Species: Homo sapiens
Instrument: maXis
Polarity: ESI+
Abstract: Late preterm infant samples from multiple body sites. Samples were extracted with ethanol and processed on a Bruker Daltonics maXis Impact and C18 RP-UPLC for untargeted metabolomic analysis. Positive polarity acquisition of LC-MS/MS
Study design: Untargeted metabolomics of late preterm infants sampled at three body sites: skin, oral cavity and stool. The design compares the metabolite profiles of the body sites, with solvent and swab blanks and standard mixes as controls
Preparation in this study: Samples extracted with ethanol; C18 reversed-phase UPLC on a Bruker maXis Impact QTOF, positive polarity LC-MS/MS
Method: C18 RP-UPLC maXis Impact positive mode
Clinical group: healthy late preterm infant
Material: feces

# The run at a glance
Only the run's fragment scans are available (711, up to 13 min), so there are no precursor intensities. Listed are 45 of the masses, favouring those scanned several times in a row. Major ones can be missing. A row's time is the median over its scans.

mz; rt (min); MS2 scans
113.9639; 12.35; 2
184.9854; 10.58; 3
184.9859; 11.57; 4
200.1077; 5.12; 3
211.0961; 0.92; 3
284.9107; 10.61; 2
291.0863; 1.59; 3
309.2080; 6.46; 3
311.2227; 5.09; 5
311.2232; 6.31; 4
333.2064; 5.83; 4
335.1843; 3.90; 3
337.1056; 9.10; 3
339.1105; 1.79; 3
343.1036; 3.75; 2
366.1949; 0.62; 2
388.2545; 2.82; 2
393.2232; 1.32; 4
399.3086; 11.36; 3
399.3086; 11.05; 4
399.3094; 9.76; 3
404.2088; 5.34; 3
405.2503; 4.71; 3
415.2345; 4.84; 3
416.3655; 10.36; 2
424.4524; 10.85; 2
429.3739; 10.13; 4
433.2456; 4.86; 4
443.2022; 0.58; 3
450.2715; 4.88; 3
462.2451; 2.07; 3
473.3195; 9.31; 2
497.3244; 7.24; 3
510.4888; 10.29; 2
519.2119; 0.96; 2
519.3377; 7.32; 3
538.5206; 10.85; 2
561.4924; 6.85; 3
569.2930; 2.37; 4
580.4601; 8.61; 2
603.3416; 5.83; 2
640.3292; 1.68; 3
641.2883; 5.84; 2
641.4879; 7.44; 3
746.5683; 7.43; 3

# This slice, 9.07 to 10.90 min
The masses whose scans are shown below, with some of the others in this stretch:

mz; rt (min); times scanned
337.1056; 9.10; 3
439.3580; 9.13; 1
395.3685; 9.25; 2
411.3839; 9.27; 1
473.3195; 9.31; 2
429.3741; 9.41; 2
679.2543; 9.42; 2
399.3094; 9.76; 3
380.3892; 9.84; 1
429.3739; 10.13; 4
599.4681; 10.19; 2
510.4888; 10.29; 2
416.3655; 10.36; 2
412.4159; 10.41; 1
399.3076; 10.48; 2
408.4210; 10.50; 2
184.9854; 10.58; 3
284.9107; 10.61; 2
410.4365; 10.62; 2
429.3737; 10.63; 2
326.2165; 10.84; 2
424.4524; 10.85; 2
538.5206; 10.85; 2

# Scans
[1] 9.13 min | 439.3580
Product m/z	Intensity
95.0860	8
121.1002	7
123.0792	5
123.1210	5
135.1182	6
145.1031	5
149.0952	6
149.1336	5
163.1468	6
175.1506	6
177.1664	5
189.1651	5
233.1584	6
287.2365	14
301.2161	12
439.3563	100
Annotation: Ion formula probably C30H47O2+. (p = 0.87).
Assigned peaks: 95.0860 = C7H11+ | 121.1002 = C9H13+ | 123.0792 = C8H11O+ | 135.1182 = C10H15+ | 145.1031 = C11H13+ | 149.0952 = C10H13O+ | 149.1336 = C11H17+ | 163.1468 = C12H19+ | 175.1506 = C13H19+ | 189.1651 = C14H21+ | 287.2365 = C20H31O+ | 301.2161 = C20H29O2+ | 439.3563 = C30H47O2+ (precursor)

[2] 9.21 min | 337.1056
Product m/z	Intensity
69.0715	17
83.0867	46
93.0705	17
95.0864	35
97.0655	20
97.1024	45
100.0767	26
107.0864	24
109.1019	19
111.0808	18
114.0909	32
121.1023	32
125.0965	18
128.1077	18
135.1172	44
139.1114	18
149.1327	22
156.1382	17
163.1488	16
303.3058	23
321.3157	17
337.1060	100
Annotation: Ion formula probably C18H18NaO5+. A better scan would help confirm this. (p = 0.77).
Assigned peaks: 69.0715 = C5H9+ | 83.0867 = C6H11+ | 93.0705 = C7H9+ | 95.0864 = C7H11+ | 97.0655 = C6H9O+ | 97.1024 = C7H13+ | 107.0864 = C8H11+ | 109.1019 = C8H13+ | 111.0808 = C7H11O+ | 121.1023 = C9H13+ | 125.0965 = C8H13O+ | 135.1172 = C10H15+ | 337.1060 = C18H18NaO5+ (precursor)

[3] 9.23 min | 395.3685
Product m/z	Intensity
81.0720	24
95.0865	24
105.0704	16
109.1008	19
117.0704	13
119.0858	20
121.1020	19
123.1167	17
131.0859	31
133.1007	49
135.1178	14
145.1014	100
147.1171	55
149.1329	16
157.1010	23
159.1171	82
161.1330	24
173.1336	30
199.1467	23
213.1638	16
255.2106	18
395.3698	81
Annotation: Likely formula C29H50O2 ([M+H-2H2O]+, ion C29H47+). (p = 0.90). Likely class: Steroids and steroid derivatives.
Assigned peaks: 95.0865 = C7H11+ | 105.0704 = C8H9+ | 109.1008 = C8H13+ | 117.0704 = C9H9+ | 119.0858 = C9H11+ | 121.1020 = C9H13+ | 123.1167 = C9H15+ | 131.0859 = C10H11+ | 133.1007 = C10H13+ | 135.1178 = C10H15+ | 145.1014 = C11H13+ | 147.1171 = C11H15+ | 149.1329 = C11H17+ | 157.1010 = C12H13+ | 159.1171 = C12H15+ | 161.1330 = C12H17+ | 173.1336 = C13H17+ | 199.1467 = C15H19+ | 213.1638 = C16H21+ | 255.2106 = C19H27+ | 395.3698 = C29H47+ (precursor)

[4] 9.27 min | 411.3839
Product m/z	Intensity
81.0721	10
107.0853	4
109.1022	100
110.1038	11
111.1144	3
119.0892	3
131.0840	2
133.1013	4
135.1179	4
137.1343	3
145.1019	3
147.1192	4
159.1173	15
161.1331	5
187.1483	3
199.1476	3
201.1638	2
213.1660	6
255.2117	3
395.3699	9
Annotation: Likely formula C26H50O3 ([M+H]+, ion C26H51O3+). A better scan would help confirm this. (p = 0.86).
Assigned peaks: 109.1022 = C8H13+ | 133.1013 = C10H13+ | 159.1173 = C12H15+ | 161.1331 = C12H17+

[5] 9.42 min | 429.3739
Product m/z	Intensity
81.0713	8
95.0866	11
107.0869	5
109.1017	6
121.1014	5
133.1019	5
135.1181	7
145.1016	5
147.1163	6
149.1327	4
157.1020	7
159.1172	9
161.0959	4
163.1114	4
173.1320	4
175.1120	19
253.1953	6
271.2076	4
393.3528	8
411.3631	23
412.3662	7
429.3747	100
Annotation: [M+H]+ of C29H48O2; a weak lead is CCC(CCC(C)C1CCC2C3C(=O)C=C4CC(O)CCC4(C)C3CCC12C)C(C)C or something close to it. (p = 0.51). Likely class: Steroids and steroid derivatives.
Chance of each structure for C29H48O2 [M+H]+: CCC(CCC(C)C1CCC2C3C(=O)C=C4CC(O)CCC4(C)C3CCC12C)C(C)C 0.24 | 6alpha-hydroxystigmast-4-en-3-one, CCC(CCC(C)C1CCC2C3CC(O)C4=CC(=O)CCC4(C)C3CCC12C)C(C)C 0.10 | CCC(CCC(C)C1CCC2C3C(C=O)=C4CC(O)CCC4(C)C3CCC12C)C(C)C 0.05 | none of these 0.61
Assigned peaks: 81.0713 = C6H9+ | 95.0866 = C7H11+ | 107.0869 = C8H11+ | 109.1017 = C8H13+ | 121.1014 = C9H13+ | 133.1019 = C10H13+ | 135.1181 = C10H15+ | 145.1016 = C11H13+ | 147.1163 = C11H15+ | 149.1327 = C11H17+ | 157.1020 = C12H13+ | 159.1172 = C12H15+ | 161.0959 = C11H13O+ | 163.1114 = C11H15O+ | 173.1320 = C13H17+ | 175.1120 = C12H15O+ | 271.2076 = C19H27O+ | 393.3528 = C29H45+ (2 H2O lost) | 411.3631 = C29H47O+ (H2O lost) | 429.3747 = C29H49O2+ (precursor)

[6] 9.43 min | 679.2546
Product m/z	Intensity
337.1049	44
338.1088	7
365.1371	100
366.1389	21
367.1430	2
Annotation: Candidate ion formulas, none certain: C40H39O10+, score 0.13.

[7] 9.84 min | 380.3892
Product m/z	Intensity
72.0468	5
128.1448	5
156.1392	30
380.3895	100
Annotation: Ion formula C25H50NO+; adduct and structure open. (p = 0.96).
Assigned peaks: 128.1448 = C8H18N+ | 156.1392 = C9H18NO+ | 380.3895 = C25H50NO+ (precursor)

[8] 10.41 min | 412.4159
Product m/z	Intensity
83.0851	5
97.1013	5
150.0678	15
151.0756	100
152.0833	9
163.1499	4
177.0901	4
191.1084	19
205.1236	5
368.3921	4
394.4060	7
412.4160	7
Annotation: Level 4: C26H53NO2 | [M+H]+.
Assigned peaks: 83.0851 = C6H11+ | 97.1013 = C7H13+ | 394.4060 = C26H52NO+ (H2O lost) | 412.4160 = C26H54NO2+ (precursor)

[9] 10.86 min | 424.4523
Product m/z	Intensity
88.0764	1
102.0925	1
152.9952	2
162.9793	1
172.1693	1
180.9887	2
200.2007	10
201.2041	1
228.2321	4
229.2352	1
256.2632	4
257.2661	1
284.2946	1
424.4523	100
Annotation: Likely formula C28H57NO ([M+H]+, ion C28H58NO+). (p = 0.96). Likely class: Fatty Acyls.
Chance of each structure for C28H57NO [M+H]+: N-hexadecyldodecanamide, CCCCCCCCCCCCCCCCNC(=O)CCCCCCCCCCC 0.46 | N-dodecylhexadecanamide, CCCCCCCCCCCCCCCC(=O)NCCCCCCCCCCCC 0.14 | N-octadecyldecanamide, CCCCCCCCCCCCCCCCCCNC(=O)CCCCCCCCC 0.07 | N-octylicosanamide, CCCCCCCCCCCCCCCCCCCC(=O)NCCCCCCCC 0.04 | N-tetradecyltetradecanamide, CCCCCCCCCCCCCCNC(=O)CCCCCCCCCCCCC 0.03 | none of these 0.26
Assigned peaks: 88.0764 = C4H10NO+ | 102.0925 = C5H12NO+ | 172.1693 = C10H22NO+ | 200.2007 = C12H26NO+ | 228.2321 = C14H30NO+ | 256.2632 = C16H34NO+ | 284.2946 = C18H38NO+ | 424.4523 = C28H58NO+ (precursor)

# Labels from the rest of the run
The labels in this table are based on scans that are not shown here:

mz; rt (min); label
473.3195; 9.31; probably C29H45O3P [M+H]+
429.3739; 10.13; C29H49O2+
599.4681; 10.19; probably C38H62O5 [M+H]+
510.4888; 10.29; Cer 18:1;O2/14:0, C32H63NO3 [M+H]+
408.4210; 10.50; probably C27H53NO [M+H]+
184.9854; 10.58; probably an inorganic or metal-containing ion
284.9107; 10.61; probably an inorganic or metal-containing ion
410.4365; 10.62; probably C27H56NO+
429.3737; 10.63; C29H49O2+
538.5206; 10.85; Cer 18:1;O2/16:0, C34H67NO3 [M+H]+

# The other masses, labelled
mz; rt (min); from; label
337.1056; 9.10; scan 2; tentatively C18H18NaO5+
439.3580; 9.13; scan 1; tentatively C30H47O2+
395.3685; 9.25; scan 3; probably C29H50O2 [M+H-2H2O]+
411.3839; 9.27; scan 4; probably C26H50O3 [M+H]+
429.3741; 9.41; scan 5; tentatively CCC(CCC(C)C1CCC2C3C(=O)C=C4CC(O)CCC4(C)C3CCC12C)C(C)C or an isomer, C29H48O2 [M+H]+
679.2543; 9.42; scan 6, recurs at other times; unknown (perhaps background, or a peak's tail)
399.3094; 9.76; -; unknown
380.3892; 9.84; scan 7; C25H50NO+
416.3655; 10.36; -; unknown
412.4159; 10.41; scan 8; probably C26H53NO2 [M+H]+
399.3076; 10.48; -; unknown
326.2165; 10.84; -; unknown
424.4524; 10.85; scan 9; probably C28H57NO [M+H]+